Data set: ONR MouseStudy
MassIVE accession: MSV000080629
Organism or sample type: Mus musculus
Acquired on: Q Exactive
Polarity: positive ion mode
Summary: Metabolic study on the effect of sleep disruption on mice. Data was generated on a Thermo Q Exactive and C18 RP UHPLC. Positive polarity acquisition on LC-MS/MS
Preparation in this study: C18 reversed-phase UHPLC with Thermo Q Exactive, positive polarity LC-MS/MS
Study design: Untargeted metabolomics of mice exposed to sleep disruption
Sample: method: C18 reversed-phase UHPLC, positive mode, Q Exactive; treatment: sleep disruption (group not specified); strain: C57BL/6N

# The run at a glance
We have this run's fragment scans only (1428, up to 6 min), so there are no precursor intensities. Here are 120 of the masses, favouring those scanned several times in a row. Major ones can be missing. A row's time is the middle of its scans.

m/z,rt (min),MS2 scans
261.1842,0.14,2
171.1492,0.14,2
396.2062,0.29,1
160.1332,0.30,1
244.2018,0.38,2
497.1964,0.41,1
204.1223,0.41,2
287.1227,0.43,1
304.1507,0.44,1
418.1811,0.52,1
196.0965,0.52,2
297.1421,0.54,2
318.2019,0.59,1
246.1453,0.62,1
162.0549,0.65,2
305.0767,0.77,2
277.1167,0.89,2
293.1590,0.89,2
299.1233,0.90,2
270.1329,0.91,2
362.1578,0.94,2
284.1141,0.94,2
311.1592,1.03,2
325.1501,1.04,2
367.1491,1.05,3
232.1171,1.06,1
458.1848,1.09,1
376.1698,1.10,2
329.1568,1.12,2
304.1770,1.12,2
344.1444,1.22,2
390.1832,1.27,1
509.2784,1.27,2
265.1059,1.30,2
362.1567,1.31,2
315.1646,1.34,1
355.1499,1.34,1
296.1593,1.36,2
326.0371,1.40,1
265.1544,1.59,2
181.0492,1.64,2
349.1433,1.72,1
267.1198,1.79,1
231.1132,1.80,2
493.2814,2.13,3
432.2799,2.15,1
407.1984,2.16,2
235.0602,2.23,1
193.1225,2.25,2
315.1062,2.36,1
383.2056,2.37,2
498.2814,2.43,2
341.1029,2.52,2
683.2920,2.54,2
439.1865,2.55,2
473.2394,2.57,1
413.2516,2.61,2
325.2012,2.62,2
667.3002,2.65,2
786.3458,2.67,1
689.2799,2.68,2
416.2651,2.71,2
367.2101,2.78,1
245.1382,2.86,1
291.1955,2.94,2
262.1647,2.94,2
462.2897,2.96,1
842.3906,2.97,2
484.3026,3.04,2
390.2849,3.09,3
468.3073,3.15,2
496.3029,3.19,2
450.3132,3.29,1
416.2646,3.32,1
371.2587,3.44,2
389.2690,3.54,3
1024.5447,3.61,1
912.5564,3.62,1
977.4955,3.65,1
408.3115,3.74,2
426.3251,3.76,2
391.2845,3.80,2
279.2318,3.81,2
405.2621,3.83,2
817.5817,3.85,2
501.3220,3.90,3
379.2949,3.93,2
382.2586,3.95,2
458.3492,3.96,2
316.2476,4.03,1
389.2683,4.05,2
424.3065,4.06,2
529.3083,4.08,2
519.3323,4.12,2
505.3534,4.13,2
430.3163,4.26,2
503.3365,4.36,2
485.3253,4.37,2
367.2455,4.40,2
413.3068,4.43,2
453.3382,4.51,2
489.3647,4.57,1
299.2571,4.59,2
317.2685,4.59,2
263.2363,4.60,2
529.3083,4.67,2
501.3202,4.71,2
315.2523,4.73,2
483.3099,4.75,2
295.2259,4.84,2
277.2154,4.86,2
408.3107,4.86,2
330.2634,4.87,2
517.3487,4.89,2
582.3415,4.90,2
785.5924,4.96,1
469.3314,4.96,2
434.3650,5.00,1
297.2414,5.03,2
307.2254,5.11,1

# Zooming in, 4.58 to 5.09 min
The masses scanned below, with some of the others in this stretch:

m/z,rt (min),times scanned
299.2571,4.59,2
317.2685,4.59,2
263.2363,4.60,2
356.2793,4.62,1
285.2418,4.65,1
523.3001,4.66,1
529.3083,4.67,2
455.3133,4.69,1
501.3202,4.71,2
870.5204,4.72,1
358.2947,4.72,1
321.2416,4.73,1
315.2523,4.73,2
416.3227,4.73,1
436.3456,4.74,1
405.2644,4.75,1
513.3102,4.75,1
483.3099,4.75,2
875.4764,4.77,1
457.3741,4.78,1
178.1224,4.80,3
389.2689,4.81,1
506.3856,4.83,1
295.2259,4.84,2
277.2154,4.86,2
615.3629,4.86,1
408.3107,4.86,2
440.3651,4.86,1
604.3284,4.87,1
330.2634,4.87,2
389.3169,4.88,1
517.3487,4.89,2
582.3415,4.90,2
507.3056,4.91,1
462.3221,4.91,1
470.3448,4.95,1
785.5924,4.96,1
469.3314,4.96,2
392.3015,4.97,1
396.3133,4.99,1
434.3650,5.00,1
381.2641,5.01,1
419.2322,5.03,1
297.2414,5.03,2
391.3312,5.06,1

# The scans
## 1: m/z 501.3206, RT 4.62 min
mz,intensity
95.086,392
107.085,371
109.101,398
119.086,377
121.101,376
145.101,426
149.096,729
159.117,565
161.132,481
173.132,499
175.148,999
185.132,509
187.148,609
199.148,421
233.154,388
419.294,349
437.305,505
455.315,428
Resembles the [M+H]+ spectrum of ilexgeninA (CC1CCC2(C(=O)O)CCC3(C)C(=CCC4C5(C)CCC(O)C(C)(C(=O)O)C5CCC43C)C2C1(C)O, m/z 503.3367); the precursor differs by -H2. 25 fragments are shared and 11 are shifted. Ion C30H45O6+, neutral C30H44O6. The scaffold is a hypothesis.
Peak formulas, by exact mass: m/z 95.086 C7H11+ | m/z 107.085 C8H11+ | m/z 109.101 C8H13+ | m/z 119.086 C9H11+ | m/z 145.101 C11H13+ | m/z 159.117 C12H15+ | m/z 161.132 C12H17+ | m/z 173.132 C13H17+ | m/z 175.148 C13H19+ | m/z 185.132 C14H17+ | m/z 187.148 C14H19+ | m/z 199.148 C15H19+ | m/z 419.294 C29H39O2+ | m/z 437.305 C29H41O3+ loss of CH2O2 + H2O

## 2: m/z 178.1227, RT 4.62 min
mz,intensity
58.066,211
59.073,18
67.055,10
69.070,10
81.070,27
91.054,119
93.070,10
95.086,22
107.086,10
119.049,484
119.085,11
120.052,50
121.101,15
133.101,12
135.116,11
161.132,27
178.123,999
Ion formula C11H16NO+; adduct and structure open. Estimated probability 1.00. Class: Benzene and substituted derivatives.
Peak formulas, by exact mass: m/z 58.066 C3H8N+ | m/z 81.070 C6H9+ loss of C5H7NO | m/z 91.054 C7H7+ loss of C4H9NO | m/z 95.086 C7H11+ loss of C4H5NO | m/z 119.049 C8H7O+ loss of C3H9N | m/z 178.123 precursor
Chance of each structure for C11H16NO [M]+: (3-formylphenyl)methyl-trimethylazanium, C[N+](C)(C)Cc1cccc(C=O)c1 0.34 | (2-formylphenyl)methyl-trimethylazanium, C[N+](C)(C)Cc1ccccc1C=O 0.27 | trimethyl(phenacyl)azanium, C[N+](C)(C)CC(=O)c1ccccc1 0.16 | (4-formylphenyl)methyl-trimethylazanium, C[N+](C)(C)Cc1ccc(C=O)cc1 0.04 | none of these 0.19

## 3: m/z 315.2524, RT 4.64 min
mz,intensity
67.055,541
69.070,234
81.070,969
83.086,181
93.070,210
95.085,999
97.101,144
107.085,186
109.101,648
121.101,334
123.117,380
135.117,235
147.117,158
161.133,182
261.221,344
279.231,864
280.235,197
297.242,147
Likely formula C18H34O4 ([M+H]+, ion C18H35O4+). Estimated probability 0.80.
Peak formulas, by exact mass: m/z 67.055 C5H7+ | m/z 69.070 C5H9+ | m/z 81.070 C6H9+ | m/z 83.086 C6H11+ | m/z 93.070 C7H9+ | m/z 95.085 C7H11+ | m/z 97.101 C7H13+ | m/z 107.085 C8H11+ | m/z 109.101 C8H13+ | m/z 123.117 C9H15+ | m/z 135.117 C10H15+ | m/z 147.117 C11H15+ | m/z 161.133 C12H17+ | m/z 261.221 C18H29O+ loss of 3 H2O | m/z 279.231 C18H31O2+ loss of 2 H2O | m/z 297.242 C18H33O3+ loss of H2O
Chance of each structure for C18H34O4 [M+H]+: 18-hydroxy-(9,10)-epoxy-octadecanoate, O=C(O)CCCCCCCC1OC1CCCCCCCCO 0.10 | none of these 0.90

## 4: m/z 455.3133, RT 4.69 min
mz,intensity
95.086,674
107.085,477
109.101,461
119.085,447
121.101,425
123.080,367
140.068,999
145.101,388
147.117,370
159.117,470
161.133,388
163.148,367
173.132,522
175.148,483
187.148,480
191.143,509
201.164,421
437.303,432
Ion formula C29H43O4+; adduct and structure open. Estimated probability 1.00.
Peak formulas, by exact mass: m/z 95.086 C7H11+ | m/z 107.085 C8H11+ | m/z 109.101 C8H13+ | m/z 119.085 C9H11+ | m/z 123.080 C8H11O+ | m/z 145.101 C11H13+ | m/z 147.117 C11H15+ | m/z 159.117 C12H15+ | m/z 161.133 C12H17+ | m/z 163.148 C12H19+ | m/z 173.132 C13H17+ | m/z 175.148 C13H19+ | m/z 187.148 C14H19+ | m/z 191.143 C13H19O+ | m/z 201.164 C15H21+ | m/z 437.303 C29H41O3+ loss of H2O

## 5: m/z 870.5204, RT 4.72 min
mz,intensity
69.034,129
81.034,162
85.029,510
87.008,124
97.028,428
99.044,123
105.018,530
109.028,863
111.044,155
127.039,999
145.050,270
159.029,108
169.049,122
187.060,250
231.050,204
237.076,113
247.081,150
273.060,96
Likely formula C45H72O15 ([M+NH4]+, ion C45H76NO15+). Estimated probability 0.87. Class: Prenol lipids. This scan alone may not settle the call.
Peak formulas, by exact mass: m/z 69.034 C4H5O+ | m/z 81.034 C5H5O+ | m/z 85.029 C4H5O2+ | m/z 87.008 C3H3O3+ | m/z 97.028 C5H5O2+ | m/z 99.044 C5H7O2+ | m/z 105.018 C3H5O4+ | m/z 109.028 C6H5O2+ | m/z 111.044 C6H7O2+ | m/z 127.039 C6H7O3+ | m/z 145.050 C6H9O4+ | m/z 159.029 C6H7O5+ | m/z 169.049 C8H9O4+ | m/z 187.060 C8H11O5+ | m/z 231.050 C9H11O7+ | m/z 237.076 C12H13O5+ | m/z 247.081 C10H15O7+ | m/z 273.060 C11H13O8+

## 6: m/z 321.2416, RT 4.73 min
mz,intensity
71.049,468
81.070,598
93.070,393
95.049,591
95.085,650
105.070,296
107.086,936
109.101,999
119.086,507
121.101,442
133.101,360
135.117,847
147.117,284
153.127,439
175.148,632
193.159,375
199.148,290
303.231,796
Likely formula C20H32O3 ([M+H]+, ion C20H33O3+). Estimated probability 0.77.
Peak formulas, by exact mass: m/z 71.049 C4H7O+ | m/z 81.070 C6H9+ | m/z 93.070 C7H9+ | m/z 95.049 C6H7O+ | m/z 95.085 C7H11+ | m/z 105.070 C8H9+ | m/z 107.086 C8H11+ | m/z 109.101 C8H13+ | m/z 119.086 C9H11+ | m/z 135.117 C10H15+ | m/z 147.117 C11H15+ | m/z 153.127 C10H17O+ | m/z 175.148 C13H19+ | m/z 193.159 C13H21O+ | m/z 303.231 C20H31O2+ loss of H2O

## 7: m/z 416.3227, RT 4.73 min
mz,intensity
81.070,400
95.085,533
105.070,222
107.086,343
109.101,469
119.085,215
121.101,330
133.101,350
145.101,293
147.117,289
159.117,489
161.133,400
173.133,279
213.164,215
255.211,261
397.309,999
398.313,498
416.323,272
Tentative composition C27H43O3+. What was isolated is the M+1 isotope of that ion. Estimated probability 0.89.

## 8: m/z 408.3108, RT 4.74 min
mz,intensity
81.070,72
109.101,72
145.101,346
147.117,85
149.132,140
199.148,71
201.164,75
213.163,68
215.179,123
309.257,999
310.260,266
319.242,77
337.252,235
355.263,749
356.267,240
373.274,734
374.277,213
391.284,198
Formula C24H38O4, ion [M+NH4]+. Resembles 12-Ketolithocholic acid (C1CC2C3CCC4CC(O)CCC4(C)C3CC(=O)C2(C)C1C(C)CCC(=O)O) but not peak for peak; possibly an isomer. (Lipids and lipid-like molecules / Steroids and steroid derivatives).
Peak formulas, by exact mass: m/z 81.070 C6H9+ | m/z 109.101 C8H13+ | m/z 145.101 C11H13+ | m/z 147.117 C11H15+ | m/z 149.132 C11H17+ | m/z 199.148 C15H19+ | m/z 201.164 C15H21+ | m/z 213.163 C16H21+ | m/z 215.179 C16H23+ | m/z 309.257 C23H33+ | m/z 337.252 C24H33O+ | m/z 355.263 C24H35O2+ loss of 2 H2O + NH3 | m/z 373.274 C24H37O3+ loss of H2O + NH3 | m/z 391.284 C24H39O4+ loss of NH3

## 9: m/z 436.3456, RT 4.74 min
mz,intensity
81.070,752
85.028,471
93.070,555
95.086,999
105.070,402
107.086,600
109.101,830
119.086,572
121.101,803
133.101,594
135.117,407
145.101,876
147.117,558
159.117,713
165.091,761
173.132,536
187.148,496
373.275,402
Ion formula C26H46NO4+; adduct and structure open. This scan alone may not settle the call. Estimated probability 0.95.
Peak formulas, by exact mass: m/z 81.070 C6H9+ | m/z 85.028 C4H5O2+ | m/z 93.070 C7H9+ | m/z 95.086 C7H11+ | m/z 105.070 C8H9+ | m/z 107.086 C8H11+ | m/z 109.101 C8H13+ | m/z 119.086 C9H11+ | m/z 135.117 C10H15+ | m/z 145.101 C11H13+ | m/z 147.117 C11H15+ | m/z 159.117 C12H15+ | m/z 165.091 C10H13O2+ | m/z 173.132 C13H17+ | m/z 187.148 C14H19+ | m/z 373.275 C24H37O3+

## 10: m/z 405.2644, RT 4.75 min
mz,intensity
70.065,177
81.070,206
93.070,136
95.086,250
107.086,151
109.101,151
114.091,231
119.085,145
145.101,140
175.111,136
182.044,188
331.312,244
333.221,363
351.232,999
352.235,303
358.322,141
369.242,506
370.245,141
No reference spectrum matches. Formula: undetermined. Precursor loses 2 H2O to 369.242, 3 H2O to 351.232. Small ions: 145.101 C11H13+, 119.085 C9H11+, 109.101 C8H13+, 107.086 C8H11+, 95.086 C7H11+, 93.070 C7H9+, 81.070 C6H9+, 70.065 C4H8N+. Possible markers: 70.065 (proline immonium).

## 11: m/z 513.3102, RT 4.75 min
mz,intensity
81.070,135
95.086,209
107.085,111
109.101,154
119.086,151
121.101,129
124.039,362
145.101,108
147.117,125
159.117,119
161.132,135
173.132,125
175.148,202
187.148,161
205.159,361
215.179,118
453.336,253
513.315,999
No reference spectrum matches. Formula: undetermined. Small ions: 161.132 C12H17+, 159.117 C12H15+, 147.117 C11H15+, 145.101 C11H13+, 119.086 C9H11+, 109.101 C8H13+, 107.085 C8H11+, 95.086 C7H11+, 81.070 C6H9+.

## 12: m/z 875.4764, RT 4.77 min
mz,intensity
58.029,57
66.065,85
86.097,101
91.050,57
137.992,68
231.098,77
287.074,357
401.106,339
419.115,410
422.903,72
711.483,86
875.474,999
Comes out with scan 5, and together they fit one molecule, C45H72O15, as [M+NH4]+ there and [M+Na]+ here. Going by this scan only: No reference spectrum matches. Formula: undetermined. Small ions: 86.097 C5H12N+, 58.029 C2H4NO+. Possible markers: 86.097 (leucine or isoleucine immonium).

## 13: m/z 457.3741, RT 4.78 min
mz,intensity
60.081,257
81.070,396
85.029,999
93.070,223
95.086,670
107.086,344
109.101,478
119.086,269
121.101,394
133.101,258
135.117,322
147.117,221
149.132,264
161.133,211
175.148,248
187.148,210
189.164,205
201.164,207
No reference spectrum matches. Formula candidates: C24H49N4O4+ 0.22. Small ions: 161.133 C12H17+, 149.132 C11H17+, 147.117 C11H15+, 135.117 C10H15+, 119.086 C9H11+, 109.101 C8H13+, 107.086 C8H11+, 95.086 C7H11+, 93.070 C7H9+, 85.029 C4H5O2+, 81.070 C6H9+, 60.081 C3H10N+. Possible markers: 85.029 (the acylcarnitine marker).

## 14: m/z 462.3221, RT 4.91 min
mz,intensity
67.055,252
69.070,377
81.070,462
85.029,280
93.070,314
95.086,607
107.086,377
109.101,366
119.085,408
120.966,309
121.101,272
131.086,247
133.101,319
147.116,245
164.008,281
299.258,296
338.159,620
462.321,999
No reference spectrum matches. Formula: undetermined. Small ions: 131.086 C10H11+, 119.085 C9H11+, 109.101 C8H13+, 107.086 C8H11+, 95.086 C7H11+, 93.070 C7H9+, 85.029 C4H5O2+, 81.070 C6H9+, 69.070 C5H9+, 67.055 C5H7+.

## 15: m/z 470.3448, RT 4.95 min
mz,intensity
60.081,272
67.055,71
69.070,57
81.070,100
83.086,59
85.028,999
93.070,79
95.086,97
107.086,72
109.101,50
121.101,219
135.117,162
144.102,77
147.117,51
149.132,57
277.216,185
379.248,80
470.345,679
Fragments are those of a acylcarnitine. Mass fits CAR 19:2;O2, C26H47NO6, as [M+H]+.
Peak formulas, by exact mass: m/z 60.081 C3H10N+ | m/z 67.055 C5H7+ | m/z 69.070 C5H9+ | m/z 81.070 C6H9+ | m/z 83.086 C6H11+ | m/z 85.028 C4H5O2+ | m/z 93.070 C7H9+ | m/z 95.086 C7H11+ | m/z 107.086 C8H11+ | m/z 109.101 C8H13+ | m/z 135.117 C10H15+ | m/z 144.102 C7H14NO2+ | m/z 147.117 C11H15+ | m/z 149.132 C11H17+ | m/z 277.216 C18H29O2+ | m/z 470.345 precursor

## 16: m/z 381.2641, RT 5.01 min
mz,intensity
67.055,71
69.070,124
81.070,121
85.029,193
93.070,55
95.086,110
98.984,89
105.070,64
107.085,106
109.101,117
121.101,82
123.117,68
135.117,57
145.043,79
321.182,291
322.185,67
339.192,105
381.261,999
Tentative composition C22H37O5+. Estimated probability 0.80.
Peak formulas, by exact mass: m/z 67.055 C5H7+ | m/z 69.070 C5H9+ | m/z 81.070 C6H9+ | m/z 85.029 C4H5O2+ | m/z 93.070 C7H9+ | m/z 95.086 C7H11+ | m/z 105.070 C8H9+ | m/z 107.085 C8H11+ | m/z 109.101 C8H13+ | m/z 123.117 C9H15+ | m/z 135.117 C10H15+ | m/z 381.261 precursor

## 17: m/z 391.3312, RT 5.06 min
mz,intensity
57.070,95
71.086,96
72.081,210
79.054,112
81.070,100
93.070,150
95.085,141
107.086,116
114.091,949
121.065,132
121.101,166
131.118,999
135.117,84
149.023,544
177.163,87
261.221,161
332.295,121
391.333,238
Likely formula C24H42N2O2 ([M+H]+, ion C24H43N2O2+). Estimated probability 0.90.
Peak formulas, by exact mass: m/z 57.070 C4H9+ | m/z 71.086 C5H11+ | m/z 72.081 C4H10N+ | m/z 79.054 C6H7+ | m/z 81.070 C6H9+ | m/z 93.070 C7H9+ | m/z 95.085 C7H11+ | m/z 107.086 C8H11+ | m/z 114.091 C6H12NO+ | m/z 121.065 C8H9O+ | m/z 131.118 C6H15N2O+ | m/z 135.117 C10H15+ | m/z 177.163 C13H21+ | m/z 261.221 C18H29O+ | m/z 332.295 C22H38NO+ loss of C2H5NO | m/z 391.333 precursor

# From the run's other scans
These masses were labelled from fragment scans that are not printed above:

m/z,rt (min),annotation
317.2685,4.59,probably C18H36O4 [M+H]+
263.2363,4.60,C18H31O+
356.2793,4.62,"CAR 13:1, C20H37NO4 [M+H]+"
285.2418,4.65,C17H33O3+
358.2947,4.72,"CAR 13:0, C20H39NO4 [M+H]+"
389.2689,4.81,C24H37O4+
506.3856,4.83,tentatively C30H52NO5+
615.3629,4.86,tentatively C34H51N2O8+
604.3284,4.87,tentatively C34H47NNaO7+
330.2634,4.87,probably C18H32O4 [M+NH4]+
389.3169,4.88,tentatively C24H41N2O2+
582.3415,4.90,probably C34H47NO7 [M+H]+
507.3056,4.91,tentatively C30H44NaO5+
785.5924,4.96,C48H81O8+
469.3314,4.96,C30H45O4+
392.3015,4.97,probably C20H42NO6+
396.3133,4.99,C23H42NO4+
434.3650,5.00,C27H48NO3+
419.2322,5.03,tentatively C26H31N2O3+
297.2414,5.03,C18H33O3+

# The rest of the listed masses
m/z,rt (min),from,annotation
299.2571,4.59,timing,probably [M+H-H2O]+ of the molecule that gives 317.2685 (C18H36O4)
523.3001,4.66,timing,probably [M+Na]+ of the molecule that gives 501.3202 (C30H44O6)
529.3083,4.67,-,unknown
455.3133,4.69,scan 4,C29H43O4+
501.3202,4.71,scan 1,probably C30H44O6 [M+H]+
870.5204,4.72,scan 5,probably C45H72O15 [M+NH4]+
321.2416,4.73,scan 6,probably C20H32O3 [M+H]+
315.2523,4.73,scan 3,probably C18H34O4 [M+H]+
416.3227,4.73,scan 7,perhaps an isotope peak of C27H43O3+
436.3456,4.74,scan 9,probably C26H46NO4+
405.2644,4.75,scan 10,unknown
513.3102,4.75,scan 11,unknown
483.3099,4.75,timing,probably [M+H-H2O]+ of the molecule that gives 501.3202 (C30H44O6)
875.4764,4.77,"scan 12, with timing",probably [M+Na]+ of the molecule that gives 870.5204 (C45H72O15)
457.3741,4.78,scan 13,unknown
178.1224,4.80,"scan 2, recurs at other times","C11H16NO+ (perhaps background, or a peak's tail)"
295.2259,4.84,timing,probably [M+H-H2O]+ of the molecule that gives 330.2634 (C18H32O4)
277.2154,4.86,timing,probably [M+H-2H2O]+ of the molecule that gives 330.2634 (C18H32O4)
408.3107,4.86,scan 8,"tentatively 12-Ketolithocholic acid or an isomer, C24H38O4 [M+NH4]+"
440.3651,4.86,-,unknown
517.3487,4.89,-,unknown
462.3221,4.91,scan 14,unknown
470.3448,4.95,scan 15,"CAR 19:2;O2, C26H47NO6 [M+H]+"
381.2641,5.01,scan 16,tentatively C22H37O5+
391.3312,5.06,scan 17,probably C24H42N2O2 [M+H]+

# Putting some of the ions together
- At 4.59 min, 2 masses probably come from one molecule, C18H36O4: 317.2685 [M+H]+ and 299.2571 [M+H-H2O]+.
- At 4.71 min, 3 masses probably come from one molecule, C30H44O6: 501.3202 [M+H]+, 523.3001 [M+Na]+ and 483.3099 [M+H-H2O]+.
- At 4.72 min, 2 masses probably come from one molecule, C45H72O15: 870.5204 [M+NH4]+ and 875.4764 [M+Na]+.
- At 4.87 min, 3 masses probably come from one molecule, C18H32O4: 330.2634 [M+NH4]+, 295.2259 [M+H-H2O]+ and 277.2154 [M+H-2H2O]+.